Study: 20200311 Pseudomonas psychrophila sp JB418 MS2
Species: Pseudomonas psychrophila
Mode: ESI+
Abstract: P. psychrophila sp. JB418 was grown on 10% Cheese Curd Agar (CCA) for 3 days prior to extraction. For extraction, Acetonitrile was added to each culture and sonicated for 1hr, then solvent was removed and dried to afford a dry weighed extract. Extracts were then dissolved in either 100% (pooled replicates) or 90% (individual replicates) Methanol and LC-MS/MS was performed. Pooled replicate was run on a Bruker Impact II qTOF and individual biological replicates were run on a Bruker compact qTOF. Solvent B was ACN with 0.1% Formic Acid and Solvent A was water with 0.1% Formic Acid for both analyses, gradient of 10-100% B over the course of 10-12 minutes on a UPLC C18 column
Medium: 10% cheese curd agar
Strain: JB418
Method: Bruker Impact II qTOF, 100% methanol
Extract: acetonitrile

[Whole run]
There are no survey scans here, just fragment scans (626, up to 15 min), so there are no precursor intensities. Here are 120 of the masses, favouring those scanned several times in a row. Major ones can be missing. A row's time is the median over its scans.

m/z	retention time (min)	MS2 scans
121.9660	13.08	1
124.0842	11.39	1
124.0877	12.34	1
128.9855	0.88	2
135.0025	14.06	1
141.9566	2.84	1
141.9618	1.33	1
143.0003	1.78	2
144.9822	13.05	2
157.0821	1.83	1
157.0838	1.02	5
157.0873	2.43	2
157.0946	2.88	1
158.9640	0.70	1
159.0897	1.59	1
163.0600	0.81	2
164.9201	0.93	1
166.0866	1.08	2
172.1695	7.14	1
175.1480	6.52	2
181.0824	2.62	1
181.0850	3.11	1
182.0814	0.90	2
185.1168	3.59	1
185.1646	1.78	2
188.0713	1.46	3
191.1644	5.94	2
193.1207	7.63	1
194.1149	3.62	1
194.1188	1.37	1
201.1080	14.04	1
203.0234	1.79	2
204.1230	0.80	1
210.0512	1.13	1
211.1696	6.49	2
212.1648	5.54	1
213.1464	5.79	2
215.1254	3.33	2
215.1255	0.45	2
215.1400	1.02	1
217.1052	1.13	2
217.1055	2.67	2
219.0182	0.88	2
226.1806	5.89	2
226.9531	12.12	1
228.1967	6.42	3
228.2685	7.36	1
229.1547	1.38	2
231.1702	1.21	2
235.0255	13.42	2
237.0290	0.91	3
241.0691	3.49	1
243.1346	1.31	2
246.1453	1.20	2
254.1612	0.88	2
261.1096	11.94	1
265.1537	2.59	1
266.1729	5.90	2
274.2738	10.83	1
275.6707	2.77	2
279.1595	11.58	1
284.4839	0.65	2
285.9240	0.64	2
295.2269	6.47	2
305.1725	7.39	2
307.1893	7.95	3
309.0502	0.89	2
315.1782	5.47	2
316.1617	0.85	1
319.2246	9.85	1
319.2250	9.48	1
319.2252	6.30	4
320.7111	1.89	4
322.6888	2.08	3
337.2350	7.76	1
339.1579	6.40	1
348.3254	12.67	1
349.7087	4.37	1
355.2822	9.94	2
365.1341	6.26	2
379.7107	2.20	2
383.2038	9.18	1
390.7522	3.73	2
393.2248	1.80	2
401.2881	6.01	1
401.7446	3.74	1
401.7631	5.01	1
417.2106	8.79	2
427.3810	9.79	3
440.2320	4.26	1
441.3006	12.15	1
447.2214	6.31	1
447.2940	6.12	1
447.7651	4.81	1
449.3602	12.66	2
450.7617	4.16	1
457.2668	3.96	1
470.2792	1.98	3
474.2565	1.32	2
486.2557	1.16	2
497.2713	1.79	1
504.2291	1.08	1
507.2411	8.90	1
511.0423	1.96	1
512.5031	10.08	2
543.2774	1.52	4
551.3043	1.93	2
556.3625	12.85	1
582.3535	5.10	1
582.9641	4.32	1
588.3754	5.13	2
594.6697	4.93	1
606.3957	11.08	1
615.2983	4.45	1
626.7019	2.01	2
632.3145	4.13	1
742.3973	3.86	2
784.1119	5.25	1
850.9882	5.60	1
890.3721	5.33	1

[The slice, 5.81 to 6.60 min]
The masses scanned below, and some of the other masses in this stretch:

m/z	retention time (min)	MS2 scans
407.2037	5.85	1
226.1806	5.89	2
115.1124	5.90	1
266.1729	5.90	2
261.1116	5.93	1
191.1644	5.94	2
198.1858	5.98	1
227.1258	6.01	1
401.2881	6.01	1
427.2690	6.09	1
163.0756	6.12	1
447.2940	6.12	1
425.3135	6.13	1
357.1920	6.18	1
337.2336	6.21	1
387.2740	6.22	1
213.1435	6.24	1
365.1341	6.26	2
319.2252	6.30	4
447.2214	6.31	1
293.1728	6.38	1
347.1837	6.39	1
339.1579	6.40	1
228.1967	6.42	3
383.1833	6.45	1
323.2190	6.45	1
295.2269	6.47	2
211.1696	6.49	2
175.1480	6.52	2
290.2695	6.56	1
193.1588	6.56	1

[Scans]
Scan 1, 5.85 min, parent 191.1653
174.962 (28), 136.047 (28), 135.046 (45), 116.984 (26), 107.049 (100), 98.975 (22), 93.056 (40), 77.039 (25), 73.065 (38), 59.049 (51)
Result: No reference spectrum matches. Formula: undetermined. Fragments with one fitting formula: 59.049 C3H7O+.

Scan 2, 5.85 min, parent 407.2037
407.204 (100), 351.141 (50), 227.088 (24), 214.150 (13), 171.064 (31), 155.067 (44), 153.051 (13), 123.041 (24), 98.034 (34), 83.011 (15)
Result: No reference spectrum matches. Formula candidates: C17H24N10NaO+, score 0.41. Neutral losses: C4H8 to 351.141. Fragments with one fitting formula: 98.034 C3H4N3O+.

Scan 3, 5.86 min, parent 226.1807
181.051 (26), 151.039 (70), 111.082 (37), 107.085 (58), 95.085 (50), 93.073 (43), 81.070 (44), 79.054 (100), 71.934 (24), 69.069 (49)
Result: Tentative composition C13H24NO2+. Some main peaks are unassigned, so the spectrum may be mixed.

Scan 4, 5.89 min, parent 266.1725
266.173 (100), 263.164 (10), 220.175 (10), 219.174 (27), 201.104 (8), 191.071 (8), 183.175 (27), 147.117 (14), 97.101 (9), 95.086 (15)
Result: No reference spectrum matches. Formula: undetermined. Fragments with one fitting formula: 97.101 C7H13+, 95.086 C7H11+.

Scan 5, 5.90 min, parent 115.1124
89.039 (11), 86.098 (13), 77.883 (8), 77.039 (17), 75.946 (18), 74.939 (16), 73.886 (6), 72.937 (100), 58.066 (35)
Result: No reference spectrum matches. Formula: undetermined. Fragments with one fitting formula: 58.066 C3H8N+.

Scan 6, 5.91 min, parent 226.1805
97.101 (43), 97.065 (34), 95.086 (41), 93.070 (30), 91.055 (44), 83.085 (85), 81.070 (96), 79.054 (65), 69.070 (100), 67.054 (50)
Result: Composition C13H24NO2+; not identified further.
Peak assignments: 97.101 = C7H13+ (loss of C6H11NO2); 97.065 = C6H9O+ (loss of C7H15NO); 95.086 = C7H11+ (loss of C6H13NO2); 93.070 = C7H9+ (loss of C6H15NO2); 91.055 = C7H7+; 83.085 = C6H11+ (loss of C7H13NO2); 81.070 = C6H9+ (loss of C7H15NO2); 79.054 = C6H7+ (loss of C7H17NO2); 69.070 = C5H9+ (loss of C8H15NO2); 67.054 = C5H7+ (loss of C8H17NO2)

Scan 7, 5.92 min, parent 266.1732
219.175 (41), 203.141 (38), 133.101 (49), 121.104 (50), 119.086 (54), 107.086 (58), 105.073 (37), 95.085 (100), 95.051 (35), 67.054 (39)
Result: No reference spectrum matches. Formula: undetermined. Fragments with one fitting formula: 133.101 C10H13+, 107.086 C8H11+, 95.085 C7H11+, 67.054 C5H7+.

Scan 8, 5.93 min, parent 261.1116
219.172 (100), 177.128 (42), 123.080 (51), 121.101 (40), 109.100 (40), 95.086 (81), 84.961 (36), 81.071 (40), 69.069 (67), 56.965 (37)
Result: Tentative composition C15H17O4+. Some main peaks are unassigned, so the spectrum may be mixed.

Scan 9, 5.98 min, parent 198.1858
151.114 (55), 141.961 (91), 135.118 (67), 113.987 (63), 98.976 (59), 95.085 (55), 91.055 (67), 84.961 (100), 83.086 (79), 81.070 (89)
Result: Tentative composition C12H24NO+. Some main peaks are unassigned, so the spectrum may be mixed.

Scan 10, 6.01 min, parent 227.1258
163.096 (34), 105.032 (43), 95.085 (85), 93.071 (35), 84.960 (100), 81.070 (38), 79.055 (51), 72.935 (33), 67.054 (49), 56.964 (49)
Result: Tentative composition C10H20NaO4+. This spectrum alone may not be enough to confirm it. Some main peaks are unassigned, so the spectrum may be mixed.

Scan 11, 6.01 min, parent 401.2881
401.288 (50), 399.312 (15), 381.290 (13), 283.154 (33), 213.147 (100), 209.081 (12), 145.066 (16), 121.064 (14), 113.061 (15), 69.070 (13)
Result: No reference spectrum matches. Formula: undetermined. Fragments with one fitting formula: 69.070 C5H9+.

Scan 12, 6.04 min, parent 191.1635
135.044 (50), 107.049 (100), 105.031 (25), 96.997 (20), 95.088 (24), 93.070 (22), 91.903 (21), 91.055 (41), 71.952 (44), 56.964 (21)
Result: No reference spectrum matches. Formula: undetermined.

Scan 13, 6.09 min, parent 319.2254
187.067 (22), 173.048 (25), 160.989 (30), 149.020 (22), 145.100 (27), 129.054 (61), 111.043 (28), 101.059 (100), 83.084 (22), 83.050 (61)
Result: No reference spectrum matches. Formula: undetermined. Fragments with one fitting formula: 83.084 C6H11+, 83.050 C5H7O+.

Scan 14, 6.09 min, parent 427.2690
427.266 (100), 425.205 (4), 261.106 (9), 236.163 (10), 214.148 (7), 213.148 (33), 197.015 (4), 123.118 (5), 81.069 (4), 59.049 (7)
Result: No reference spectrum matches. Formula: undetermined. Fragments with one fitting formula: 123.118 C9H15+, 59.049 C3H7O+.

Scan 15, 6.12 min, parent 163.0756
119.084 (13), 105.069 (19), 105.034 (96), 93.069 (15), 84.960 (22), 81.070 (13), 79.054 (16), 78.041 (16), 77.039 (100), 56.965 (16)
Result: Ion C10H11O2+, likely [M+H]+ of C10H10O2; structure open.
Possible structures for C10H10O2 [M+H]+ (probability): Allyl benzoate, C=CCOC(=O)c1ccccc1 33%; Benzoylacetone, CC(=O)CC(=O)c1ccccc1 13%; cyclopropyl benzoate, O=C(OC1CC1)c1ccccc1 7%; not listed 47%
Peak assignments: 105.069 = C8H9+ (loss of C2H2O2); 105.034 = C7H5O+ (loss of C3H6O); 93.069 = C7H9+ (loss of C3H2O2); 81.070 = C6H9+ (loss of C4H2O2); 79.054 = C6H7+ (loss of C4H4O2); 77.039 = C6H5+ (loss of C4H6O2)

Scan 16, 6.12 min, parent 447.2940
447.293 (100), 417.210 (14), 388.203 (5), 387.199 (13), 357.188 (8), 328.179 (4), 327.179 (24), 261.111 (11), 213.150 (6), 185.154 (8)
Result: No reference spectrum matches. Formula: undetermined.

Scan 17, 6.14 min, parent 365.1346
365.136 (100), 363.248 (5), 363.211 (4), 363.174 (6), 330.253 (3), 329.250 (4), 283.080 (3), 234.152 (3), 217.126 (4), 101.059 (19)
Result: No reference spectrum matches. Formula: undetermined.

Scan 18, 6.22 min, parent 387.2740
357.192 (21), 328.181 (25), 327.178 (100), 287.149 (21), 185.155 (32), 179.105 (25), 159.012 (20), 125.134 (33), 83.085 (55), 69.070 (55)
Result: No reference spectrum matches. Formula: undetermined. Fragments with one fitting formula: 83.085 C6H11+, 69.070 C5H9+.

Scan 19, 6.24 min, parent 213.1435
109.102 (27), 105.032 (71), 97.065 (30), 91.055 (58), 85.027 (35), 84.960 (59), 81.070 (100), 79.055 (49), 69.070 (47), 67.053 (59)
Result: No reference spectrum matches. Formula: undetermined. Fragments with one fitting formula: 109.102 C8H13+, 81.070 C6H9+, 79.055 C6H7+, 69.070 C5H9+.

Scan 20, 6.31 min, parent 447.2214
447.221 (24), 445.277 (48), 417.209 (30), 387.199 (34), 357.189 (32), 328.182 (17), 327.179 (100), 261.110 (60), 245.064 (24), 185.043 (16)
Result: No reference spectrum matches. Formula: undetermined. Neutral losses: CH2O to 417.209, C2H4O2 to 387.199.

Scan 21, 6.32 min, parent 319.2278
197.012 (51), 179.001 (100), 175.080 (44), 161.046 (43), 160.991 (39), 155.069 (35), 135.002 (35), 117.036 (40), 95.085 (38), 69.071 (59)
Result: Tentative composition C20H31O3+. Some main peaks are unassigned, so the spectrum may be mixed.

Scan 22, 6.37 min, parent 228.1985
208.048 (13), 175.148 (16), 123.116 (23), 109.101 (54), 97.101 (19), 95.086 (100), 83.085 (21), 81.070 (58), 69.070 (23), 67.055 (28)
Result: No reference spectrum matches. Formula: undetermined. Fragments with one fitting formula: 95.086 C7H11+, 67.055 C5H7+.

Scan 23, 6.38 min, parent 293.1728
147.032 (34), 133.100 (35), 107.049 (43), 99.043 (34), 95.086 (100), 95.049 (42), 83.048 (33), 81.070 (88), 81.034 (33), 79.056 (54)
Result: Tentative composition C15H26NaO4+. Some main peaks are unassigned, so the spectrum may be mixed.

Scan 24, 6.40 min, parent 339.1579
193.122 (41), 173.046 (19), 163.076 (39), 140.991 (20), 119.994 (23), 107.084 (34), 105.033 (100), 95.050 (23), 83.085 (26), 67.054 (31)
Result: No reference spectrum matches. Formula: undetermined. Fragments with one fitting formula: 83.085 C6H11+, 67.054 C5H7+.

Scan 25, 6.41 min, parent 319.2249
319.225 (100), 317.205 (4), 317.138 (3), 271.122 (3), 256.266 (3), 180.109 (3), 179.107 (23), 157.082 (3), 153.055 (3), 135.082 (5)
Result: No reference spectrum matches. Formula: undetermined.

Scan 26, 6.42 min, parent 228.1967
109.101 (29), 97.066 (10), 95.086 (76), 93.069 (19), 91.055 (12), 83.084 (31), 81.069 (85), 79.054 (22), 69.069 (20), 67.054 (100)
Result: Tentative composition C13H26NO2+.
Peak assignments: 109.101 = C8H13+ (loss of C5H13NO2); 95.086 = C7H11+ (loss of C6H15NO2); 91.055 = C7H7+; 83.084 = C6H11+ (loss of C7H15NO2); 81.069 = C6H9+ (loss of C7H17NO2); 79.054 = C6H7+; 69.069 = C5H9+ (loss of C8H17NO2); 67.054 = C5H7+ (loss of C8H19NO2)

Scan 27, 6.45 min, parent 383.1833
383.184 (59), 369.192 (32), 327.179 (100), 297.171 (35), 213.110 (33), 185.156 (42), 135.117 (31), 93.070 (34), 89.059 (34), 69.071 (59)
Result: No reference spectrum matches. Formula: undetermined. Fragments with one fitting formula: 135.117 C10H15+, 93.070 C7H9+, 89.059 C4H9O2+, 69.071 C5H9+. Often a marker: 89.059 (polyethylene glycol unit); isomers are possible.

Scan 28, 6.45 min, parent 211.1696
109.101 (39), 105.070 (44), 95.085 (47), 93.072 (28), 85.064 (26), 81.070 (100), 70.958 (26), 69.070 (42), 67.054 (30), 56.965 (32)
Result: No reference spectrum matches. Formula: undetermined. Fragments with one fitting formula: 109.101 C8H13+, 81.070 C6H9+, 69.070 C5H9+, 67.054 C5H7+.

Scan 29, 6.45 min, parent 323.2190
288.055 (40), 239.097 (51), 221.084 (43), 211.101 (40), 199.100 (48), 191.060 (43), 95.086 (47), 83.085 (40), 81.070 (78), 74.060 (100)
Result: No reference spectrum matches. Formula: undetermined. Fragments with one fitting formula: 95.086 C7H11+, 83.085 C6H11+, 81.070 C6H9+, 74.060 C3H8NO+.

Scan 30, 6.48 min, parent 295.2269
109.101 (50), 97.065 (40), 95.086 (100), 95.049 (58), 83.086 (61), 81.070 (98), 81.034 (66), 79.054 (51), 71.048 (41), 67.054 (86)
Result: Composition C18H31O3+; not identified further.
Peak assignments: 109.101 = C8H13+ (loss of C10H18O3); 97.065 = C6H9O+ (loss of C12H22O2); 95.086 = C7H11+; 95.049 = C6H7O+; 83.086 = C6H11+; 81.070 = C6H9+; 81.034 = C5H5O+; 79.054 = C6H7+; 71.048 = C4H7O+; 67.054 = C5H7+

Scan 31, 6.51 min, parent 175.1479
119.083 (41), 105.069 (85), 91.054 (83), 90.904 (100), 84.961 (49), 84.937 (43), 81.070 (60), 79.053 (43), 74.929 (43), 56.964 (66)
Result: Tentative composition C13H19+. Some main peaks are unassigned, so the spectrum may be mixed.

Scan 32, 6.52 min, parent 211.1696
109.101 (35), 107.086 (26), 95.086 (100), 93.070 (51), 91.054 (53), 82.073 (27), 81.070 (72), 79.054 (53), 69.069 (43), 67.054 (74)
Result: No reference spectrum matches. Formula: undetermined. Fragments with one fitting formula: 109.101 C8H13+, 107.086 C8H11+, 95.086 C7H11+, 93.070 C7H9+, 81.070 C6H9+, 79.054 C6H7+, 69.069 C5H9+, 67.054 C5H7+.

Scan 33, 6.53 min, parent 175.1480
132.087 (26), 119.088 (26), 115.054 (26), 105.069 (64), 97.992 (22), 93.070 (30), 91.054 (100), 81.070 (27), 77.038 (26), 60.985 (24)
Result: Composition C13H19+; not identified further. Some main peaks are unassigned, so the spectrum may be mixed.

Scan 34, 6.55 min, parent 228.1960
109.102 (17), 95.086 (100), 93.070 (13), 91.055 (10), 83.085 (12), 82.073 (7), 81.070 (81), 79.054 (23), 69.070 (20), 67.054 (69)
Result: Composition C13H26NO2+; not identified further.
Peak assignments: 109.102 = C8H13+ (loss of C5H13NO2); 95.086 = C7H11+ (loss of C6H15NO2); 93.070 = C7H9+; 91.055 = C7H7+; 83.085 = C6H11+ (loss of C7H15NO2); 81.070 = C6H9+ (loss of C7H17NO2); 79.054 = C6H7+; 69.070 = C5H9+ (loss of C8H17NO2); 67.054 = C5H7+ (loss of C8H19NO2)

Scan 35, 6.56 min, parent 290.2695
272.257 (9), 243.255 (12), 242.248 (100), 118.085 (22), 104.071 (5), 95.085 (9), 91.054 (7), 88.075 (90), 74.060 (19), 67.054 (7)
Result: Tentative composition C16H36NO3+.
Possible structures for C16H36NO3 [M]+ (probability): dodecyl-hydroxy-bis(2-hydroxyethyl)azanium, CCCCCCCCCCCC[N+](O)(CCO)CCO 43%; not listed 57%
Peak assignments: 272.257 = C16H34NO2+ (loss of H2O); 242.248 = C15H32NO+ (loss of CH4O2); 118.085 = C5H12NO2+ (loss of C11H24O); 104.071 = C4H10NO2+ (loss of C12H26O); 95.085 = C7H11+; 91.054 = C7H7+; 88.075 = C4H10NO+; 74.060 = C3H8NO+; 67.054 = C5H7+

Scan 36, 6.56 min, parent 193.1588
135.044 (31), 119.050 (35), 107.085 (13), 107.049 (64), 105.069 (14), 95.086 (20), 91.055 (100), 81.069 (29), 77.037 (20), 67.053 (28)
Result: Ion C13H21O+, likely [M+H]+ of C13H20O; structure open.
Peak assignments: 107.085 = C8H11+ (loss of C5H10O); 107.049 = C7H7O+ (loss of C6H14); 105.069 = C8H9+ (loss of C5H12O); 95.086 = C7H11+ (loss of C6H10O); 91.055 = C7H7+ (loss of C6H14O); 81.069 = C6H9+ (loss of C7H12O); 77.037 = C6H5+ (loss of C7H16O)

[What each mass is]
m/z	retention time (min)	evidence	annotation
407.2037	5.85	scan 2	not assigned
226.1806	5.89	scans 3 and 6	tentatively C13H24NO2+ (the spectrum may be mixed)
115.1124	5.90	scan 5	not assigned
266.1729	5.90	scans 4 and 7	not assigned
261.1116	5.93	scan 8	tentatively C15H17O4+ (the spectrum may be mixed)
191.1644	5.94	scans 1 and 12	not assigned
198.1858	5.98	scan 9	tentatively C12H24NO+ (the spectrum may be mixed)
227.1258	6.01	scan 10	tentatively C10H20NaO4+ (the spectrum may be mixed)
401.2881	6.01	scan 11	not assigned
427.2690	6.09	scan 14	not assigned
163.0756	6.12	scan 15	probably C10H10O2 [M+H]+
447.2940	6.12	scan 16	not assigned
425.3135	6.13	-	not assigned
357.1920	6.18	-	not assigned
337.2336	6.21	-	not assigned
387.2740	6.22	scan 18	not assigned
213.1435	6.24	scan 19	not assigned
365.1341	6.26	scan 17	not assigned
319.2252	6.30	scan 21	tentatively C20H31O3+ (the spectrum may be mixed)
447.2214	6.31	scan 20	not assigned
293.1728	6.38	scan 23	tentatively C15H26NaO4+ (the spectrum may be mixed)
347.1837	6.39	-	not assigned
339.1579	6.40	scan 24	not assigned
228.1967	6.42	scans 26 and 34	tentatively C13H26NO2+
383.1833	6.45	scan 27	not assigned
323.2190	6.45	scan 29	not assigned
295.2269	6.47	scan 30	C18H31O3+
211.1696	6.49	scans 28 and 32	not assigned
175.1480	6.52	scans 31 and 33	tentatively C13H19+ (the spectrum may be mixed)
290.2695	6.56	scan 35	tentatively C16H36NO3+
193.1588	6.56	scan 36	probably C13H20O [M+H]+